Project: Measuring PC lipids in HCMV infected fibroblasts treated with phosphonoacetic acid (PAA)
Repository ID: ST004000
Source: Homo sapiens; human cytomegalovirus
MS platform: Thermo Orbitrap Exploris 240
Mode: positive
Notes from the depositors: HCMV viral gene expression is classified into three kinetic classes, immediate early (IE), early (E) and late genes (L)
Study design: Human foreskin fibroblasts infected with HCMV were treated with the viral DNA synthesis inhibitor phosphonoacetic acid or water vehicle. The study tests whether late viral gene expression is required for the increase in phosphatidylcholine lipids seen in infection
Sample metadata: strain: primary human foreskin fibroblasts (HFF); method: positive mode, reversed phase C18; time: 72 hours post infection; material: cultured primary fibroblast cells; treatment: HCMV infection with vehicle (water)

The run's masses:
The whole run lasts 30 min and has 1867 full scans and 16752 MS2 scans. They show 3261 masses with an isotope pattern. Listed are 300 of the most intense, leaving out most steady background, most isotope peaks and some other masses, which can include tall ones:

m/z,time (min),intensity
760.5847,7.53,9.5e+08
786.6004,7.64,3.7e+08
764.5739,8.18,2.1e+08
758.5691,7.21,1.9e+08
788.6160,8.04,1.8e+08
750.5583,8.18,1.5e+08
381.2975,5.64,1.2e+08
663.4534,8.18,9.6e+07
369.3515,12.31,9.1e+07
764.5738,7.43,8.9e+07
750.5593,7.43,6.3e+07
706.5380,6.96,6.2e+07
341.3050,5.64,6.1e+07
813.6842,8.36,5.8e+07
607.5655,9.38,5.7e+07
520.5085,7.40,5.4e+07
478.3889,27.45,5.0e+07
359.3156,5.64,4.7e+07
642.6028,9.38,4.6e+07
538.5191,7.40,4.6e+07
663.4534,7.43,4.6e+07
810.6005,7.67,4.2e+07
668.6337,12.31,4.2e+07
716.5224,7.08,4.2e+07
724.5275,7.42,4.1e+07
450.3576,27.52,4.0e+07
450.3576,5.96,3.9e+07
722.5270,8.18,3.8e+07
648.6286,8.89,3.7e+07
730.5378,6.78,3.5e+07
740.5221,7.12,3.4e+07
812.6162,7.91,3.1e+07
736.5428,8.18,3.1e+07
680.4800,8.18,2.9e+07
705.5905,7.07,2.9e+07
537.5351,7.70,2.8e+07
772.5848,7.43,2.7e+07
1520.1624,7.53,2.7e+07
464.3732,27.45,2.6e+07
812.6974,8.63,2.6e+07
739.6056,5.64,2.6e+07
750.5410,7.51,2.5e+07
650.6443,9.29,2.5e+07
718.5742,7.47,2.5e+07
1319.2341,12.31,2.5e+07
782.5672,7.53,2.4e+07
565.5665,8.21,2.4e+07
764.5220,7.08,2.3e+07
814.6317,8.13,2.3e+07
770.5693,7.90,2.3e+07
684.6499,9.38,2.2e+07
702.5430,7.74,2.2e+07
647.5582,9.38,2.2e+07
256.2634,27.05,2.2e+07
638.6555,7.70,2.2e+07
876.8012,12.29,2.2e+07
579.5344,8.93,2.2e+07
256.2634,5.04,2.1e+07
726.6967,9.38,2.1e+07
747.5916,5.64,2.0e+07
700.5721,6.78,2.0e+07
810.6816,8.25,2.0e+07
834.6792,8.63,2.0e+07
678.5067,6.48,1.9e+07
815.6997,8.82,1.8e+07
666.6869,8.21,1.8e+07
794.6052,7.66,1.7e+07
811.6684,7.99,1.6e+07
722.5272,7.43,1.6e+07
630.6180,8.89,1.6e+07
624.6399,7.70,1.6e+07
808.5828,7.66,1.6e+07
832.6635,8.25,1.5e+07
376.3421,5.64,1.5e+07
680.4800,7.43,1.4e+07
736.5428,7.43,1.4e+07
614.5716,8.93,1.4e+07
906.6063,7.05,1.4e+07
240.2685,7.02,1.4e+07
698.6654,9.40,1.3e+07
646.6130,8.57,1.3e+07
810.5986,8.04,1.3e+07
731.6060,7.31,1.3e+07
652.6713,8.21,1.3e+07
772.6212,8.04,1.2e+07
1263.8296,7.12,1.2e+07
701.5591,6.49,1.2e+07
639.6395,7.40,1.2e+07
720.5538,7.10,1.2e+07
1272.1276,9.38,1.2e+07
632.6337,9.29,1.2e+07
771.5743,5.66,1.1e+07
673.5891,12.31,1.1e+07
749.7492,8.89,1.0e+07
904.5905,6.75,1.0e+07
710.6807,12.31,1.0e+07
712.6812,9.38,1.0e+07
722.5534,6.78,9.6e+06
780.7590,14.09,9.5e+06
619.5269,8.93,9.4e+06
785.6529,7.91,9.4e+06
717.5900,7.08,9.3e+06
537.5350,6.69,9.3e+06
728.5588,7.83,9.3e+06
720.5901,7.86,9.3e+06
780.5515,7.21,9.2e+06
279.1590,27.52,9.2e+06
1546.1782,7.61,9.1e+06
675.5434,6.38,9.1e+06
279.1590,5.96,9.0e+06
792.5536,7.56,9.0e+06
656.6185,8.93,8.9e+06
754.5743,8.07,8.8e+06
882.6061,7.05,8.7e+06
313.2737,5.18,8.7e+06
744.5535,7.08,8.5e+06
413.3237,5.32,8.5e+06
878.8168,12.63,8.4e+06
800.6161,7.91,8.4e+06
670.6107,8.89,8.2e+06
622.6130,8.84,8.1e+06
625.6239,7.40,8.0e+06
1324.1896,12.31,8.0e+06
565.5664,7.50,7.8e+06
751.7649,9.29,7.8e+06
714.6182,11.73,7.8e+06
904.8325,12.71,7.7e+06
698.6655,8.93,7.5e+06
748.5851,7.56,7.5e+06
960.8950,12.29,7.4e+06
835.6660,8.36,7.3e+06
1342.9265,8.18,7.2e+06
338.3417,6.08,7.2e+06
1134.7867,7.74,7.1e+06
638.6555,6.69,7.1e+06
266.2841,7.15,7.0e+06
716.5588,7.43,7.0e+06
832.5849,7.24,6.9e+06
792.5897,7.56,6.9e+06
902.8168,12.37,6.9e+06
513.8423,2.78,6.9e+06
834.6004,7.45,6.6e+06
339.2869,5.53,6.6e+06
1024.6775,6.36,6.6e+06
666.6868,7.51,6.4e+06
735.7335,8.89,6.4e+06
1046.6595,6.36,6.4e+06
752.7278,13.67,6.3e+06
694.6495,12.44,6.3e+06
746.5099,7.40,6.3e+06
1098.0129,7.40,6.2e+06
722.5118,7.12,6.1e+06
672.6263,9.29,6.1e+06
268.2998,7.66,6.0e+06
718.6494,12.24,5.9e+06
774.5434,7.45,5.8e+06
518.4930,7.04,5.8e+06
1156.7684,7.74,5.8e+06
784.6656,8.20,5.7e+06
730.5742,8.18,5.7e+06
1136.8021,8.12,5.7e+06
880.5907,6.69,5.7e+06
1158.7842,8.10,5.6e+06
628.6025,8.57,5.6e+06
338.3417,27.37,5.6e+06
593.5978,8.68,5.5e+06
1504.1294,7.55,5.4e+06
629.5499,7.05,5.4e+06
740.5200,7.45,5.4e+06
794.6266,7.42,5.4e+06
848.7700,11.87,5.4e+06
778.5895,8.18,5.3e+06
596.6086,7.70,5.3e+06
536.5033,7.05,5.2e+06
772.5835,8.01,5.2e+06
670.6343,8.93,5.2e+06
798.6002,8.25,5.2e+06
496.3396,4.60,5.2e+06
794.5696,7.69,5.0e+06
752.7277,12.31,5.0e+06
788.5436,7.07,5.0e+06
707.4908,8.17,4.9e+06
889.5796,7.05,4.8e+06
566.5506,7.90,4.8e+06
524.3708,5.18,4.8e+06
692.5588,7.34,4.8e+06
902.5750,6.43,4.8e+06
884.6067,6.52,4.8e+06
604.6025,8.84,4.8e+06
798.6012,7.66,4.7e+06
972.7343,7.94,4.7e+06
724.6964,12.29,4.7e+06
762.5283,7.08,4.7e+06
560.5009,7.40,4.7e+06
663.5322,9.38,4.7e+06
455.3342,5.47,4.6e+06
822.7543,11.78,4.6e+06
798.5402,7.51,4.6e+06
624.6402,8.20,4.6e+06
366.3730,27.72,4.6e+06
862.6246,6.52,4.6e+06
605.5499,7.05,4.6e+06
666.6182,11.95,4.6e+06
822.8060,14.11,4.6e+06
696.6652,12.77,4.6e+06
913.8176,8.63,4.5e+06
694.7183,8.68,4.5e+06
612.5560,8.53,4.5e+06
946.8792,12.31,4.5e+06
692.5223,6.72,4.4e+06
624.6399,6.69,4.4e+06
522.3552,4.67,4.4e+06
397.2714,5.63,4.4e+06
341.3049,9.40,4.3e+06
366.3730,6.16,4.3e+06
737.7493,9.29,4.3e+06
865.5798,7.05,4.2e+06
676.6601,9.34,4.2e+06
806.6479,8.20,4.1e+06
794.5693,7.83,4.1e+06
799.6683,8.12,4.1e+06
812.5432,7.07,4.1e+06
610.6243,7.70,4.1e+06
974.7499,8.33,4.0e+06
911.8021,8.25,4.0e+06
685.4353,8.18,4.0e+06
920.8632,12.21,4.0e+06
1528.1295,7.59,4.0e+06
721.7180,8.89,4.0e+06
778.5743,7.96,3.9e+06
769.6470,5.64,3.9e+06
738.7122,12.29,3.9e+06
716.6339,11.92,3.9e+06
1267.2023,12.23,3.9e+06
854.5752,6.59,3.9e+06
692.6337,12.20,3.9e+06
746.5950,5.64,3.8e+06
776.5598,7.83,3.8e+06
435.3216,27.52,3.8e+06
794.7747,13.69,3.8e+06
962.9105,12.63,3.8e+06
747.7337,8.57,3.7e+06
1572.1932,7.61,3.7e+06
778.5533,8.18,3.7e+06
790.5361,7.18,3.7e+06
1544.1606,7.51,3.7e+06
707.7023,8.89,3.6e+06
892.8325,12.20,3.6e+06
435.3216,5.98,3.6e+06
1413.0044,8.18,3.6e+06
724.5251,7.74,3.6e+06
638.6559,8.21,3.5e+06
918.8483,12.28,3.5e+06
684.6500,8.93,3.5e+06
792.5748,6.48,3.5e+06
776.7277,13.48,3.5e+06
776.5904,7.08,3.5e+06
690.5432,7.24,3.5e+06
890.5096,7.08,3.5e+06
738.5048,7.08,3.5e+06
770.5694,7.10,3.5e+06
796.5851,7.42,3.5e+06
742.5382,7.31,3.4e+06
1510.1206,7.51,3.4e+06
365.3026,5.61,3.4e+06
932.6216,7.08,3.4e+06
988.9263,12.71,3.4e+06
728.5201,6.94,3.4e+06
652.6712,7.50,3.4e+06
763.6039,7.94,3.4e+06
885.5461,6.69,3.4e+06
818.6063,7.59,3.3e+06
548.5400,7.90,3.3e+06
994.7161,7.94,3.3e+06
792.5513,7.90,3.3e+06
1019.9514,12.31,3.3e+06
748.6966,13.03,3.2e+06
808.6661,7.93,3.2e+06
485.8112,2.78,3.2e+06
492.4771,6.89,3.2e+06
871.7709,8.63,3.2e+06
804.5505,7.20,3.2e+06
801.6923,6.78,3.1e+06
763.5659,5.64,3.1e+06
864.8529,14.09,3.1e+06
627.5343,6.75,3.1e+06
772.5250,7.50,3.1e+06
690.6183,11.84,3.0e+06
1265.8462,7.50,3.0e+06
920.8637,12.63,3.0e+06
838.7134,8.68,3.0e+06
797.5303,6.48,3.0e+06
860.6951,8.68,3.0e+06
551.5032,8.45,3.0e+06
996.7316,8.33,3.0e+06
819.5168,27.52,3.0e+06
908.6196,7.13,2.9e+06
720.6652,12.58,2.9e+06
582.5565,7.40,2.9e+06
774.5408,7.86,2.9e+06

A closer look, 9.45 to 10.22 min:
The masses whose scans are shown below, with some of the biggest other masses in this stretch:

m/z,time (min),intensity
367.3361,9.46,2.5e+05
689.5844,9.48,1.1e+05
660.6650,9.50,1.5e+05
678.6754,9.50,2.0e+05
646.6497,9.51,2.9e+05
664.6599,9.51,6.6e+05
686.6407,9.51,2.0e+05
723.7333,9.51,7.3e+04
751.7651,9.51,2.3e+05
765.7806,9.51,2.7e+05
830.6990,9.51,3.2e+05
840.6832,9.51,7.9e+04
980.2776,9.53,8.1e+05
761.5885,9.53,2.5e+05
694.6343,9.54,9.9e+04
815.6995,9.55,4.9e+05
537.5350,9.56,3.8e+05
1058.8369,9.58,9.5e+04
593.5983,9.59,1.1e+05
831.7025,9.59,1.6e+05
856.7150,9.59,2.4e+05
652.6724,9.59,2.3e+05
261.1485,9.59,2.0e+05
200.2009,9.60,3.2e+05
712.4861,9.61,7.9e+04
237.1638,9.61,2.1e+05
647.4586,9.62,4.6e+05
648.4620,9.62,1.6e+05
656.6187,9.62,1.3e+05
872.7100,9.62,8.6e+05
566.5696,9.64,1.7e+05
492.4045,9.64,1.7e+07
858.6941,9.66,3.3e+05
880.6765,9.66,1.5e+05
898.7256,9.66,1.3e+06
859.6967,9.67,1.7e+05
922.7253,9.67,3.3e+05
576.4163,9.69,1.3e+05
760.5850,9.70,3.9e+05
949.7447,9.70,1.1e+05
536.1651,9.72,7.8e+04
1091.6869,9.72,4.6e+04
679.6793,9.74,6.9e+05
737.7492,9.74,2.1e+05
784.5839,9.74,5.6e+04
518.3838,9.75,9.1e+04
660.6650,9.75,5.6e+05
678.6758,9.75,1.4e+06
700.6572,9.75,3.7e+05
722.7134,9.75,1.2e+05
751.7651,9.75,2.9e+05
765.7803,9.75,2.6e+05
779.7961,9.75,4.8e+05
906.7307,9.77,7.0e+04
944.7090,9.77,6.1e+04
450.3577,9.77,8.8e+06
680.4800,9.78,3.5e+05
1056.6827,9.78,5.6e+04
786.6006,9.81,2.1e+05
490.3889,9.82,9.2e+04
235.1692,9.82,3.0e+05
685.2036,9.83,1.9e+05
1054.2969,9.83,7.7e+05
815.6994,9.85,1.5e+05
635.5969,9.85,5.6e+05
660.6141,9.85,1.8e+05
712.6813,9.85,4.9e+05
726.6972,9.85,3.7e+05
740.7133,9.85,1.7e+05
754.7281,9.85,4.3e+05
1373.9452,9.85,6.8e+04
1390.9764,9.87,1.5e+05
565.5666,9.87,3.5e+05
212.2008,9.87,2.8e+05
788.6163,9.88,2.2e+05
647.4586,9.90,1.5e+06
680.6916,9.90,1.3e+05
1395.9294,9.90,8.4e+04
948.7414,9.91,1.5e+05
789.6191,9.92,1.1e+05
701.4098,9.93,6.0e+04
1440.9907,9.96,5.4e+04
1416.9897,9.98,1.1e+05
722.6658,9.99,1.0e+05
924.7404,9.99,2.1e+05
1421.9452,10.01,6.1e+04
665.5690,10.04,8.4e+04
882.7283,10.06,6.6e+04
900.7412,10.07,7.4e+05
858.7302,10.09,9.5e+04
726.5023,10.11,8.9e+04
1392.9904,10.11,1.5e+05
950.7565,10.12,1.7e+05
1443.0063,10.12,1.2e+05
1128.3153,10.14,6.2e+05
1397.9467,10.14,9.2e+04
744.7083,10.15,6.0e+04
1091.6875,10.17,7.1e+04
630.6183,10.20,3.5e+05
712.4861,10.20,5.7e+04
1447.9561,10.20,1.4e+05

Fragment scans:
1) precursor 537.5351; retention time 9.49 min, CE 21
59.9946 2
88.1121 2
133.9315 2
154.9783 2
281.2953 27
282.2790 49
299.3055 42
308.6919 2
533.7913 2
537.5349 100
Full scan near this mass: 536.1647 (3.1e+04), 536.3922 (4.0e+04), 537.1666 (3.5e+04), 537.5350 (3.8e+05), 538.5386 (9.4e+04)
[M+H]+ of C34H68N2O2; probably N-[2-(hexadecanoylamino)ethyl]hexadecanamide, CCCCCCCCCCCCCCCC(=O)NCCNC(=O)CCCCCCCCCCCCCCC or a near isomer. Confidence 0.71. Class: Fatty Acyls.
Fragment ions:
  m/z 281.2953 C18H37N2+
  m/z 282.2790 C18H36NO+
  m/z 299.3055 C18H39N2O+
  m/z 537.5349 precursor

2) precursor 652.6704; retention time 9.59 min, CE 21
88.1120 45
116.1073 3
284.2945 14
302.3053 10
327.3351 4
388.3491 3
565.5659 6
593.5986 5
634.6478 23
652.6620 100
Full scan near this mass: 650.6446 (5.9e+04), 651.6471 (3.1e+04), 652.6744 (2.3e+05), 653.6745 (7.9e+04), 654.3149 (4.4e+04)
No annotation.

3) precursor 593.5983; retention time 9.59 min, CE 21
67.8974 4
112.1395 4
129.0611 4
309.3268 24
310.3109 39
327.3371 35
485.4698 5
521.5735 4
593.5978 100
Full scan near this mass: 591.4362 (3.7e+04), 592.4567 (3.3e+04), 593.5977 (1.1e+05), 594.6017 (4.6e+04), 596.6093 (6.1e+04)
Tentatively CCCCCCCCCCCCCCCCCC(=O)NCCNC(=O)CCCCCCCCCCCCCCCCC or a related isomer (C38H76N2O2, [M+H]+). Confidence 0.54. Class: Fatty Acyls.
Fragment ions:
  m/z 309.3268 C20H41N2+
  m/z 310.3109 C20H40NO+
  m/z 327.3371 C20H43N2O+
  m/z 593.5978 precursor

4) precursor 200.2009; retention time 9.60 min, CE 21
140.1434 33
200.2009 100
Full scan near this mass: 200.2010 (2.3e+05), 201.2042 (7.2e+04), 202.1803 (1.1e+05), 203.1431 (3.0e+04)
Ion C12H26NO+, likely [M+H]+ of C12H25NO; structure open. Confidence 0.76.
Fragment ions:
  m/z 140.1434 C9H18N+ (loss of C3H8O)
  m/z 200.2009 precursor

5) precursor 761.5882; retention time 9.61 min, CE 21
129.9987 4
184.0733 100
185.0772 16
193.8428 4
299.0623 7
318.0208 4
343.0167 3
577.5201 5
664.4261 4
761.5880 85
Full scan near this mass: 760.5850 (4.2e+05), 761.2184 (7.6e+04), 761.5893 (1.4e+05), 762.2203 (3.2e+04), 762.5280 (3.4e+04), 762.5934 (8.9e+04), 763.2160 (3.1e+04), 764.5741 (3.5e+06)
Lipid PC 34:1 (C42H82NO8P, [M+H]+); chains and positions are not fixed. The selected precursor is its M+1 isotope peak. Confidence 0.90.

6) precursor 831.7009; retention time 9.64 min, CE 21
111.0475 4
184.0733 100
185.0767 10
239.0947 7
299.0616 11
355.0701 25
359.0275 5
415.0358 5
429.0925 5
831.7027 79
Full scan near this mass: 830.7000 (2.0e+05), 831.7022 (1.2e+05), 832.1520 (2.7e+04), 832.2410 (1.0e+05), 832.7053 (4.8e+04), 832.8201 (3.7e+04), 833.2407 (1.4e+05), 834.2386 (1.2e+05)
Likely the lipid PC O-40:1 (C48H96NO7P, [M+H]+). The selected precursor is its M+1 isotope peak. Confidence 0.81. The spectrum may be mixed.

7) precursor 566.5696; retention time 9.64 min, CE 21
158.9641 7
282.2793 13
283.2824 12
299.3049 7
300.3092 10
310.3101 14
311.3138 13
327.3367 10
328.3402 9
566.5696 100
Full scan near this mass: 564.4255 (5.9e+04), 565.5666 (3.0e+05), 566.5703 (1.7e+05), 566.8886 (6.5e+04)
The ion is C36H73N2O2+. The selected precursor is its M+1 isotope peak.

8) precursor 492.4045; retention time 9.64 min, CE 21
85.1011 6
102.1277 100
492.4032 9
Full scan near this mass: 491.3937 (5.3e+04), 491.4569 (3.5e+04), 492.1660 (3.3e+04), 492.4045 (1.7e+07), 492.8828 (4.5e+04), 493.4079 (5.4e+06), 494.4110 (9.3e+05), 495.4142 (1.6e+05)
Tentatively CCCCCCNC(=O)CCC(C)C1CCC2C3C(O)CC4CC(O)CCC4(C)C3CC(O)C12C (C30H53NO4, [M+H]+). Confidence 0.51.
Fragment ions:
  m/z 85.1011 C6H13+
  m/z 102.1277 C6H16N+
  m/z 492.4032 precursor
Candidates for C30H53NO4 [M+H]+, with the chance of each:
  CCCCCCNC(=O)CCC(C)C1CCC2C3C(O)CC4CC(O)CCC4(C)C3CC(O)C12C (0.51)
  CCCCCCNC(=O)CCC(C)C1CCC2C3C(O)C(O)C4CC(O)CCC4(C)C3CCC12C (in silico) (0.04)
  other (0.45)

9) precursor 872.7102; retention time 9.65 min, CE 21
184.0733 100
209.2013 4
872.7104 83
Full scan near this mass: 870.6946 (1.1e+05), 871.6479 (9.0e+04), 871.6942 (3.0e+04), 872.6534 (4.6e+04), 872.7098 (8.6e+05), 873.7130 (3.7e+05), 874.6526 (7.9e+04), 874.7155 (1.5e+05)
Likely the lipid PC 42:1 (C50H98NO8P, [M+H]+). Confidence 0.88.
Fragment ions:
  m/z 184.0733 C5H15NO4P+
  m/z 872.7104 precursor

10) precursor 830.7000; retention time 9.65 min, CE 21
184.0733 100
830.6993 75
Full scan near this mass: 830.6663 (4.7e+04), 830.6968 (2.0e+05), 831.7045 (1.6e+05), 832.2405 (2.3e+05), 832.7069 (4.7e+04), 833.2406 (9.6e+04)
Level 3: PC O-40:1 | C48H96NO7P | [M+H]+.
Fragment ions:
  m/z 184.0733 C5H15NO4P+
  m/z 830.6993 precursor

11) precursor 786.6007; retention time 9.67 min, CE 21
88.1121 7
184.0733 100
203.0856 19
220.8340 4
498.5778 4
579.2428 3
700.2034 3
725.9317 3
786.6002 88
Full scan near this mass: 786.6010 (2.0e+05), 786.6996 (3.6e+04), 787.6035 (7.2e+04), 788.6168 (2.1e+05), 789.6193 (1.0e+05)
PC 36:2, C44H84NO8P, [M+H]+; phosphatidylcholine by its class-specific fragments.
Fragment ions:
  m/z 88.1121 C5H14N+
  m/z 184.0733 C5H15NO4P+
  m/z 203.0856 C16H11+
  m/z 786.6002 precursor

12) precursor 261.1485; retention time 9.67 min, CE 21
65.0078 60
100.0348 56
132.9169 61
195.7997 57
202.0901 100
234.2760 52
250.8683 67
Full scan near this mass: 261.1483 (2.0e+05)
The ion is C16H21O3+. A better scan would help confirm this.

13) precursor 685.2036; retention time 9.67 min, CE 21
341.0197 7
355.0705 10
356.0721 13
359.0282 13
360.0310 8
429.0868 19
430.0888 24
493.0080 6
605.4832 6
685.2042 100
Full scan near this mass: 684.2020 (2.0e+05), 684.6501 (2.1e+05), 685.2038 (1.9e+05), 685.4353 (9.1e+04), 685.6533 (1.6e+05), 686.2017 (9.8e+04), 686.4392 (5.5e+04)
Likely siloxane background ion. A better scan would help confirm this. Confidence 0.93. The spectrum may be mixed.

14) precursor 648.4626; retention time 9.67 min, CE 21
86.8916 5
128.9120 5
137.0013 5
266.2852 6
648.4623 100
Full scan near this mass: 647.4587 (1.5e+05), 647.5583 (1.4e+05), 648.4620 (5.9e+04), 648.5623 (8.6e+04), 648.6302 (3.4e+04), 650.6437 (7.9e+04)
Ion formula probably C42H64O3P+. The selected precursor is its M+1 isotope peak. The spectrum may be mixed.

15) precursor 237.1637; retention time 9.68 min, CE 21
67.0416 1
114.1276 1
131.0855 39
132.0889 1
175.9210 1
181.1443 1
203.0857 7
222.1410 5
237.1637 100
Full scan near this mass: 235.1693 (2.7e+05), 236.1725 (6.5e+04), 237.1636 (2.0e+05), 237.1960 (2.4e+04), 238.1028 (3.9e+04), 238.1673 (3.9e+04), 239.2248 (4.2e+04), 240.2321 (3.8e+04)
Ion formula probably C18H21+. Confidence 0.78.
Fragment ions:
  m/z 131.0855 C10H11+
  m/z 222.1410 C17H18+•
  m/z 237.1637 precursor

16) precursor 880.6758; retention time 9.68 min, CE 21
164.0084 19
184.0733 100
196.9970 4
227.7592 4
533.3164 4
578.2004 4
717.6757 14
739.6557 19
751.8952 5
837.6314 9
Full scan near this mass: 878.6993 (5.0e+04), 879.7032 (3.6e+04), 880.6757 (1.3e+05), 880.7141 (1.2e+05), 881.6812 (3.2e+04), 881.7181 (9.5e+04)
Ion formula probably C49H96NNaO8P+. Confidence 0.86. Class: Glycerophospholipids.
Fragment ions:
  m/z 164.0084 C2H8NNaO4P+
  m/z 717.6757 C47H89O4+
  m/z 739.6557 C47H88NaO4+

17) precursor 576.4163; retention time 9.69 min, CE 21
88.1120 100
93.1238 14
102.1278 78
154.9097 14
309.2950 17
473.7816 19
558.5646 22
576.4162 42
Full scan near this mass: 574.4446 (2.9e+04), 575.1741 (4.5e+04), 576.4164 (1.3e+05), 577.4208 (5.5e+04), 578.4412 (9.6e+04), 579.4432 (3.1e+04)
Unknown.

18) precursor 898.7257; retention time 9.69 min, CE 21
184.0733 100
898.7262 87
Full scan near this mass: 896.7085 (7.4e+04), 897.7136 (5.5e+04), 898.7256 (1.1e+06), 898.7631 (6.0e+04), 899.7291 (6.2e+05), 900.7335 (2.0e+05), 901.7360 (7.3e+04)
Likely the lipid PC 44:2 (C52H100NO8P, [M+H]+). A better scan would help confirm this. Confidence 0.83.
Fragment ions:
  m/z 184.0733 C5H15NO4P+
  m/z 898.7262 precursor

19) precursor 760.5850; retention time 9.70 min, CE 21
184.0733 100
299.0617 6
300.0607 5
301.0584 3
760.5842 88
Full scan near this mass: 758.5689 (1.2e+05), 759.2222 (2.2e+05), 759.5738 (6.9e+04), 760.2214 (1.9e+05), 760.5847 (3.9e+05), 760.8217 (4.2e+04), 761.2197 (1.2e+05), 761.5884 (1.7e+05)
[M+H]+ of PC 34:1, C42H82NO8P (rule-based lipid annotation).
Fragment ions:
  m/z 184.0733 C5H15NO4P+
  m/z 760.5842 precursor

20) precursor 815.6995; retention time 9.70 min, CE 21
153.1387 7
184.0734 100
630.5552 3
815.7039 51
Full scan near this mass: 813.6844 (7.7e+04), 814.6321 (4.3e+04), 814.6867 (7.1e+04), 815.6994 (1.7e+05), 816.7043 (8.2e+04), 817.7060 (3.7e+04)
Level 3: SM 42:1;O2 | C47H95N2O6P | [M+H]+. Sum composition; the individual chains are not resolved.
Fragment ions:
  m/z 153.1387 C9H17N2+
  m/z 184.0734 C5H15NO4P+
  m/z 815.7039 precursor

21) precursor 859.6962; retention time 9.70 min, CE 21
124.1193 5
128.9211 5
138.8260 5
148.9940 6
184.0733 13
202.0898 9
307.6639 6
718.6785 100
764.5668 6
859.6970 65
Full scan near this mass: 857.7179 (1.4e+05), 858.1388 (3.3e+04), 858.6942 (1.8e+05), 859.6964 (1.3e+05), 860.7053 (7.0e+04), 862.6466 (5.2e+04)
Ion formula probably C49H97NO8P+. The selected precursor is its M+1 isotope peak.

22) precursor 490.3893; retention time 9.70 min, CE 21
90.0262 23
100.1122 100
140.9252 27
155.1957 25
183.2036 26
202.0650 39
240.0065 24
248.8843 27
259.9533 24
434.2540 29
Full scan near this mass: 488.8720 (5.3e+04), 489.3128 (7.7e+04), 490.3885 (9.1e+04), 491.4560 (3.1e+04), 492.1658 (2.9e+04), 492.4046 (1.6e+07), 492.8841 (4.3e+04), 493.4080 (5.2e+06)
Ion formula probably C30H52NO4+.

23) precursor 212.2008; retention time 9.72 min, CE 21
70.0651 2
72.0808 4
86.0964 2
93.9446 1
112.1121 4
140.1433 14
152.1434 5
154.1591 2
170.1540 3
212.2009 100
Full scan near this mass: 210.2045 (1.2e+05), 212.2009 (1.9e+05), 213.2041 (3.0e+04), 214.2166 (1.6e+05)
The ion is C13H26NO+. Confidence 0.99.
Fragment ions:
  m/z 70.0651 C4H8N+
  m/z 72.0808 C4H10N+
  m/z 86.0964 C5H12N+
  m/z 112.1121 C7H14N+
  m/z 140.1433 C9H18N+ (loss of C4H8O)
  m/z 152.1434 C10H18N+ (loss of C3H8O)
  m/z 154.1591 C10H20N+ (loss of C3H6O)
  m/z 170.1540 C10H20NO+ (loss of C3H6)
  m/z 212.2009 precursor

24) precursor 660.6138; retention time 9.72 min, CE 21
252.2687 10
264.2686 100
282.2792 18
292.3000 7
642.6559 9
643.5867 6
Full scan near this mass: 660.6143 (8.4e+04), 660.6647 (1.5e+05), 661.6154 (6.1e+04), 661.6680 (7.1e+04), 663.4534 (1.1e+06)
Candidate ion formulas, none certain: C39H82NO6+, score 0.95. Top candidate: [M+NH4]+ of C39H78O6. Assuming C39H82NO6+: fragment formulas: 643.5867 C39H79O6+, 292.3000 C20H38N+, 282.2792 C18H36NO+, 264.2686 C18H34N+, 252.2687 C17H34N+. The spectrum may be mixed.

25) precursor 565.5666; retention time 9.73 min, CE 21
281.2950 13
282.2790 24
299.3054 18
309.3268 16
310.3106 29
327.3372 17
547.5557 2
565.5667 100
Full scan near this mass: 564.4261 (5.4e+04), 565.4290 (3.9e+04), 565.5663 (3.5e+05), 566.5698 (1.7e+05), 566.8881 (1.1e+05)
The ion is C36H73N2O2+. Confidence 1.00. Class: Fatty Acyls.
Fragment ions:
  m/z 281.2950 C18H37N2+
  m/z 282.2790 C18H36NO+
  m/z 299.3054 C18H39N2O+
  m/z 309.3268 C20H41N2+
  m/z 310.3106 C20H40NO+
  m/z 327.3372 C20H43N2O+
  m/z 547.5557 C36H71N2O+ (loss of H2O)
  m/z 565.5667 precursor

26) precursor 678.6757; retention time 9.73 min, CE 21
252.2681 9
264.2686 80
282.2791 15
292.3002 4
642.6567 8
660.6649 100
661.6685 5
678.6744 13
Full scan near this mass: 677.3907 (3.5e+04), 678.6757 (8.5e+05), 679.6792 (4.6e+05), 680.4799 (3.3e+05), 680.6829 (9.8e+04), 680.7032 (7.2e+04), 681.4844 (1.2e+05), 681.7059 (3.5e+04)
Cer 18:1;O2/26:0, C44H87NO3, [M+H]+; ceramide by its class-specific fragments.
Fragment ions:
  m/z 252.2681 C17H34N+
  m/z 264.2686 C18H34N+
  m/z 282.2791 C18H36NO+
  m/z 660.6649 C44H86NO2+ (loss of H2O)
  m/z 678.6744 precursor

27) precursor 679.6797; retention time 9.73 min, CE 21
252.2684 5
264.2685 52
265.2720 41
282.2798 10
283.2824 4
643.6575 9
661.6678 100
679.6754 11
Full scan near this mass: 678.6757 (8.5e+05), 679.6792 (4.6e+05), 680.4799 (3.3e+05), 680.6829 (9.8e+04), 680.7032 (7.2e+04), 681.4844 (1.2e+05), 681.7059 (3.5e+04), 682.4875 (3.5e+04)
The ion is C44H88NO3+. The selected precursor is its M+1 isotope peak.

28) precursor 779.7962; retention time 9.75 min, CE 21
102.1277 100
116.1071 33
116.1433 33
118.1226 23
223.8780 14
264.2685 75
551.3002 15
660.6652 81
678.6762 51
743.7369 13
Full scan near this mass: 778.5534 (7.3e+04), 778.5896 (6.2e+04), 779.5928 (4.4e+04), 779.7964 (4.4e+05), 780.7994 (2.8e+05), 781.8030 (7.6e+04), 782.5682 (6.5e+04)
No annotation.

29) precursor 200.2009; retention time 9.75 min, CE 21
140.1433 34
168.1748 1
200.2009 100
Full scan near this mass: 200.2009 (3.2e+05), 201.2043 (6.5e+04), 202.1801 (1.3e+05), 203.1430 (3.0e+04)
Ion C12H26NO+, likely [M+H]+ of C12H25NO; structure open. Confidence 0.93.
Fragment ions:
  m/z 140.1433 C9H18N+ (loss of C3H8O)
  m/z 200.2009 precursor

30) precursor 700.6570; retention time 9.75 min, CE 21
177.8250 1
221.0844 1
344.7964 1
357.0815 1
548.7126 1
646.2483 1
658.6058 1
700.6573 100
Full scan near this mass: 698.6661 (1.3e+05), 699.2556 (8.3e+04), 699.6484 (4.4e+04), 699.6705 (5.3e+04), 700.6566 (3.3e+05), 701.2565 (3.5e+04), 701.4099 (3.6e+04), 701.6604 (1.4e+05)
Comes out with scan 26, and the two masses fit one molecule, C44H87NO3, as [M+H]+ there and [M+Na]+ here. So this ion is probably C44H87NNaO3+.

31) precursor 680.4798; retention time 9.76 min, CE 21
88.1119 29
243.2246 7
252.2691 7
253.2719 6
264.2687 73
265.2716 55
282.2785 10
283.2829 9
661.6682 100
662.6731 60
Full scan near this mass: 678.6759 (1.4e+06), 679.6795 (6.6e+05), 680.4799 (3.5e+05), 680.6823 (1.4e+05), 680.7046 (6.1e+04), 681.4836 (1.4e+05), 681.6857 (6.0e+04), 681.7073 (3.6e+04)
The ion is C42H67NO4P+. This ion alone may not settle the call. Much of the strong signal is not assigned to this ion.

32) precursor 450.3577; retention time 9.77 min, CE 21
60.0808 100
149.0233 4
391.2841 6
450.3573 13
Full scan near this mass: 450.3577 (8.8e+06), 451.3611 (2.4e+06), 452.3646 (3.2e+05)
The ion is C27H48NO4+. Confidence 0.97.
Fragment ions:
  m/z 60.0808 C3H10N+
  m/z 391.2841 C24H39O4+ (loss of C3H9N)
  m/z 450.3573 precursor

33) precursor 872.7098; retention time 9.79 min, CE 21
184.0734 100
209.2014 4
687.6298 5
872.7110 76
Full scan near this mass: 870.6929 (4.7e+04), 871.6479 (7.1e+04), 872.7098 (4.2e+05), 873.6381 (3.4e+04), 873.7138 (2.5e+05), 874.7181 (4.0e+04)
Level 3: PC 42:1 | C50H98NO8P | [M+H]+.
Fragment ions:
  m/z 184.0734 C5H15NO4P+
  m/z 687.6298 C45H83O4+
  m/z 872.7110 precursor

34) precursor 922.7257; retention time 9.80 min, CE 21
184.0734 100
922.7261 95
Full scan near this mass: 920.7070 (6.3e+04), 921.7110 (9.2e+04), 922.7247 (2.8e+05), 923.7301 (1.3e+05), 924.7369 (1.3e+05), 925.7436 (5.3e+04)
Fragments are those of a phosphatidylcholine. Mass fits PC 46:4, C54H100NO8P, as [M+H]+.
Fragment ions:
  m/z 184.0734 C5H15NO4P+
  m/z 922.7261 precursor

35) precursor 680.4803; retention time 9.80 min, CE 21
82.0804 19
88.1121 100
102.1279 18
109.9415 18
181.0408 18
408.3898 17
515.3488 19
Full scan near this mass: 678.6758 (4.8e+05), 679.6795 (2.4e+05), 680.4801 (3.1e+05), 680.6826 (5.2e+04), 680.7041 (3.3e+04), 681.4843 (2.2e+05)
The ion is C42H67NO4P+. This ion alone may not settle the call. Confidence 0.90.

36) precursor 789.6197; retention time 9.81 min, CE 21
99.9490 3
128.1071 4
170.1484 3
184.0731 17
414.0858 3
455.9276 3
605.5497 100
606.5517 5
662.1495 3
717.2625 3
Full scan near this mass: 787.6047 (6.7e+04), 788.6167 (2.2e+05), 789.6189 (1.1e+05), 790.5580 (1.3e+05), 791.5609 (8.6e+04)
Likely the lipid PC 36:1 (C44H86NO8P, [M+H]+). The selected precursor is its M+1 isotope peak. Confidence 0.79.

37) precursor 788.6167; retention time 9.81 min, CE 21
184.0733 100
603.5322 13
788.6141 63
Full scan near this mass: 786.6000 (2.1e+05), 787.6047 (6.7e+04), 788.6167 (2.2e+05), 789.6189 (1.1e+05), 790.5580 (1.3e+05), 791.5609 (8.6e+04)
PC 36:1, C44H86NO8P, [M+H]+; phosphatidylcholine by its class-specific fragments.
Fragment ions:
  m/z 184.0733 C5H15NO4P+
  m/z 788.6141 precursor

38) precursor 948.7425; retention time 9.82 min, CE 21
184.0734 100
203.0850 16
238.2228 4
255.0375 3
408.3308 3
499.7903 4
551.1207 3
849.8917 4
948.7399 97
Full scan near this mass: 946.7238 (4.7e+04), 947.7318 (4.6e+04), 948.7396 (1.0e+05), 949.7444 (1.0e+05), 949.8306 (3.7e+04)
A weak lead: PC 48:5, C56H102NO8P, [M+H]+. A better scan would help confirm this. Confidence 0.69.
Fragment ions:
  m/z 184.0734 C5H15NO4P+
  m/z 203.0850 C16H11+
  m/z 948.7399 precursor

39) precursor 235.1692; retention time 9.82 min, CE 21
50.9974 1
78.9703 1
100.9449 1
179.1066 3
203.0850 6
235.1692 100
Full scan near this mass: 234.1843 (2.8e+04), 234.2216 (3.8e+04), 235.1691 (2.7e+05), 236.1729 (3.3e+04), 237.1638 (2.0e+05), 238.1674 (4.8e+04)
Ion formula probably C15H23O2+. A better scan would help confirm this.

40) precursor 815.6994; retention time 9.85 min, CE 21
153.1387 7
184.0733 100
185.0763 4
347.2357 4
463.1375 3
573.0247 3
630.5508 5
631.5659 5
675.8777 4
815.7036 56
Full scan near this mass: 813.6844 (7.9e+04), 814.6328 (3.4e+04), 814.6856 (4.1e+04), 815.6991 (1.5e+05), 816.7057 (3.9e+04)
SM 42:1;O2, C47H95N2O6P, [M+H]+; sphingomyelin by its class-specific fragments.
Fragment ions:
  m/z 153.1387 C9H17N2+
  m/z 184.0733 C5H15NO4P+
  m/z 815.7036 precursor

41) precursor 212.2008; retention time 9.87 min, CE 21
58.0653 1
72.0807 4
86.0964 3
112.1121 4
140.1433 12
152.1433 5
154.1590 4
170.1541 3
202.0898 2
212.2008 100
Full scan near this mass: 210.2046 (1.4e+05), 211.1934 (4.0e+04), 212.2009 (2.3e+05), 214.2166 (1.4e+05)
The ion is C13H26NO+. Confidence 0.99.
Fragment ions:
  m/z 58.0653 C3H8N+
  m/z 72.0807 C4H10N+
  m/z 86.0964 C5H12N+
  m/z 112.1121 C7H14N+
  m/z 140.1433 C9H18N+ (loss of C4H8O)
  m/z 152.1433 C10H18N+ (loss of C3H8O)
  m/z 154.1590 C10H20N+ (loss of C3H6O)
  m/z 170.1541 C10H20NO+ (loss of C3H6)
  m/z 212.2008 precursor

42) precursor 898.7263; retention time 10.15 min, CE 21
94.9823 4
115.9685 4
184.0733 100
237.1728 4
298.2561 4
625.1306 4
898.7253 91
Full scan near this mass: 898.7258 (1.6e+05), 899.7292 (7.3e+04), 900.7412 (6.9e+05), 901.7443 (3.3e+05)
Level 3: PC 44:2 | C52H100NO8P | [M+H]+.
Fragment ions:
  m/z 184.0733 C5H15NO4P+
  m/z 898.7253 precursor

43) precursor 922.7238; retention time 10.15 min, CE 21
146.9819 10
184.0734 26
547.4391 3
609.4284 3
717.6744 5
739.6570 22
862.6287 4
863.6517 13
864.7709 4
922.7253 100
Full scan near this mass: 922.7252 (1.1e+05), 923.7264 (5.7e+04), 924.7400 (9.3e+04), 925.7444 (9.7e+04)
The ion is C52H102NNaO8P+. Confidence 0.97. Class: Glycerophospholipids. This ion alone may not settle the call.
Fragment ions:
  m/z 146.9819 C2H5NaO4P+
  m/z 739.6570 C47H88NaO4+
  m/z 863.6517 C49H93NaO8P+ (loss of C3H9N)
  m/z 922.7253 precursor

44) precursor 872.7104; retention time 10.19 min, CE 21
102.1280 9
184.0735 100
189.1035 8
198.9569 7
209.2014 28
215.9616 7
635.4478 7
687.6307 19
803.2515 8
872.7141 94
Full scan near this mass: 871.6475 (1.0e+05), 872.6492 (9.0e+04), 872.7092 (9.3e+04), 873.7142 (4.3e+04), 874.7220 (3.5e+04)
Fragments are those of a phosphatidylcholine. Mass fits PC 42:1, C50H98NO8P, as [M+H]+. Only the total of carbons and double bonds is known.
Fragment ions:
  m/z 102.1280 C6H16N+
  m/z 184.0735 C5H15NO4P+
  m/z 872.7141 precursor

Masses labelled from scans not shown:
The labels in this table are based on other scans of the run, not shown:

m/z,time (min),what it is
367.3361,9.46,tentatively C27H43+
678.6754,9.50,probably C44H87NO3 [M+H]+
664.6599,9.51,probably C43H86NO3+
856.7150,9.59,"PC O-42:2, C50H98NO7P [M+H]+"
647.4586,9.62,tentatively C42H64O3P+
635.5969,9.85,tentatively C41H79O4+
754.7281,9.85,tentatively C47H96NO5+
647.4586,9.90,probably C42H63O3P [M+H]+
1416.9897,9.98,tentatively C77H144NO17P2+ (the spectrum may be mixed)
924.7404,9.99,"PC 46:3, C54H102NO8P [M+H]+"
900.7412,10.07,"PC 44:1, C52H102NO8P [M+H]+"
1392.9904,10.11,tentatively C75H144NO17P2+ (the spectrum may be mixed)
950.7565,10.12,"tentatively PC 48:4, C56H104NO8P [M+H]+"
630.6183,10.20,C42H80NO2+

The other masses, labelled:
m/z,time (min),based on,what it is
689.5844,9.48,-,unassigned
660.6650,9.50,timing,probably [M+H-H2O]+ of the molecule that gives 678.6754 (C44H87NO3)
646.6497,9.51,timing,probably [M+H-H2O]+ of the molecule that gives 664.6599 (C43H85NO3)
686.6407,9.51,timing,probably [M+Na]+ of the molecule that gives 664.6599 (C43H85NO3)
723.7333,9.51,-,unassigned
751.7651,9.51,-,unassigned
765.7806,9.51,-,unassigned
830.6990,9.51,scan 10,"PC O-40:1, C48H96NO7P [M+H]+"
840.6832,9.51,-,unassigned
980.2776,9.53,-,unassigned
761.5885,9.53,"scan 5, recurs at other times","perhaps an isotope peak of C42H83NO8P+ (perhaps background, or a peak's tail)"
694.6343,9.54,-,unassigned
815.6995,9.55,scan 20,"SM 42:1;O2, C47H95N2O6P [M+H]+"
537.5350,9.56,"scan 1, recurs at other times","likely N-[2-(hexadecanoylamino)ethyl]hexadecanamide or an isomer, C34H68N2O2 [M+H]+, usually a lab contaminant (perhaps background, or a peak's tail)"
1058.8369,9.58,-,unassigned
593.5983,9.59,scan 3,"tentatively CCCCCCCCCCCCCCCCCC(=O)NCCNC(=O)CCCCCCCCCCCCCCCCC or an isomer, C38H76N2O2 [M+H]+, usually a lab contaminant"
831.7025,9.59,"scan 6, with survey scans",probably an isotope peak of 830.6990
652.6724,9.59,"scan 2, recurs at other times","unassigned (perhaps background, or a peak's tail)"
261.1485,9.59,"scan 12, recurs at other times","probably C16H21O3+ (perhaps background, or a peak's tail)"
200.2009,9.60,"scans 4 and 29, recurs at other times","probably C12H25NO [M+H]+ (perhaps background, or a peak's tail)"
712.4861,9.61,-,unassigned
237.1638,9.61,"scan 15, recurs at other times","tentatively C18H21+ (perhaps background, or a peak's tail)"
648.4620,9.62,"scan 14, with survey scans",probably an isotope peak of 647.4586
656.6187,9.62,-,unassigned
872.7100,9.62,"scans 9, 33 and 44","likely PC 42:1, C50H98NO8P [M+H]+"
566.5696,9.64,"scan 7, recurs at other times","perhaps an isotope peak of C36H73N2O2+ (perhaps background, or a peak's tail)"
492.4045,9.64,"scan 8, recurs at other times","tentatively CCCCCCNC(=O)CCC(C)C1CCC2C3C(O)CC4CC(O)CCC4(C)C3CC(O)C12C, C30H53NO4 [M+H]+ (perhaps background, or a peak's tail)"
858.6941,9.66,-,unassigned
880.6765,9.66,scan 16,tentatively C49H96NNaO8P+
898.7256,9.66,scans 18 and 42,"likely PC 44:2, C52H100NO8P [M+H]+"
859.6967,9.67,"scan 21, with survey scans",probably an isotope peak of 858.6941
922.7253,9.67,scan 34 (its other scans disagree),"PC 46:4, C54H100NO8P [M+H]+"
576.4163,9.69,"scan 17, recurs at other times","unassigned (perhaps background, or a peak's tail)"
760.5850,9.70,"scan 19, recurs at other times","PC 34:1, C42H82NO8P [M+H]+ (perhaps background, or a peak's tail)"
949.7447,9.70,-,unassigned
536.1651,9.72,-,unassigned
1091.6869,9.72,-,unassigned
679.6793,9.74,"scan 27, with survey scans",probably an isotope peak of 678.6758
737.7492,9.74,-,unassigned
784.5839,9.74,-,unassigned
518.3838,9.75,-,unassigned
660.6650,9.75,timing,probably [M+H-H2O]+ of the molecule that gives 678.6758 (Cer 18:1;O2/26:0)
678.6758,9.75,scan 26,"Cer 18:1;O2/26:0, C44H87NO3 [M+H]+"
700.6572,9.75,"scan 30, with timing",probably [M+Na]+ of the molecule that gives 678.6758 (Cer 18:1;O2/26:0)
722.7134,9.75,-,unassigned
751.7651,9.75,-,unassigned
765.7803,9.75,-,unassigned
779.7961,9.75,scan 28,unassigned
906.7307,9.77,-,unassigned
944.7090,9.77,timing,probably [M+Na]+ of the molecule that gives 922.7253 (PC 46:4)
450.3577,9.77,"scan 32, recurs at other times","C27H48NO4+ (perhaps background, or a peak's tail)"
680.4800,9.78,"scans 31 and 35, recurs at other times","probably C42H67NO4P+ (the spectrum may be mixed) (perhaps background, or a peak's tail)"
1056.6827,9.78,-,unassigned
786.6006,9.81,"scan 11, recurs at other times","PC 36:2, C44H84NO8P [M+H]+ (perhaps background, or a peak's tail)"
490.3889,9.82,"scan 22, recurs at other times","tentatively C30H52NO4+ (perhaps background, or a peak's tail)"
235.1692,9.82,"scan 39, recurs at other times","tentatively C15H23O2+ (perhaps background, or a peak's tail)"
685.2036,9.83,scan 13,probably a siloxane background ion
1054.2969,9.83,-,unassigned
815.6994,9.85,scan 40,"SM 42:1;O2, C47H95N2O6P [M+H]+"
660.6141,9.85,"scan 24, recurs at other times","unassigned (perhaps background, or a peak's tail)"
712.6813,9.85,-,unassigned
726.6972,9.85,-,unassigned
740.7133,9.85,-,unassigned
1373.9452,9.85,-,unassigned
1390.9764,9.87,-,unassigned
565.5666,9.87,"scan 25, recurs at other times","C36H73N2O2+ (perhaps background, or a peak's tail)"
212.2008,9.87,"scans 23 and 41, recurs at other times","C13H26NO+ (perhaps background, or a peak's tail)"
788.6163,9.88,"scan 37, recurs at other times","PC 36:1, C44H86NO8P [M+H]+ (perhaps background, or a peak's tail)"
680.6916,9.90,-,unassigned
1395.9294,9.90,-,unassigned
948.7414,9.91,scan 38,"tentatively PC 48:5, C56H102NO8P [M+H]+"
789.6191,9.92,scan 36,perhaps an isotope peak of C44H87NO8P+
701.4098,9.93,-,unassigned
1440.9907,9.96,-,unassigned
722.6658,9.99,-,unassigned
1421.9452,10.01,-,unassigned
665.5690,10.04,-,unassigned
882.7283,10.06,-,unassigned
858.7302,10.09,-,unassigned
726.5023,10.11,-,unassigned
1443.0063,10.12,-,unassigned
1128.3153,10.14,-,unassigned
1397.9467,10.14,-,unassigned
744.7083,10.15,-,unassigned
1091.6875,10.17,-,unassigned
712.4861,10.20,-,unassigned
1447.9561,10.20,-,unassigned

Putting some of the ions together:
- At 9.50 min, 2 masses probably come from one molecule, C44H87NO3: 678.6754 [M+H]+ and 660.6650 [M+H-H2O]+.
- At 9.51 min, 3 masses probably come from one molecule, C43H85NO3: 664.6599 [M+H]+, 686.6407 [M+Na]+ and 646.6497 [M+H-H2O]+.
- At 9.67 min, 2 masses probably come from one molecule, PC 46:4 (C54H100NO8P): 922.7253 [M+H]+ and 944.7090 [M+Na]+.
- At 9.75 min, 3 masses probably come from one molecule, Cer 18:1;O2/26:0 (C44H87NO3): 678.6758 [M+H]+, 700.6572 [M+Na]+ and 660.6650 [M+H-H2O]+.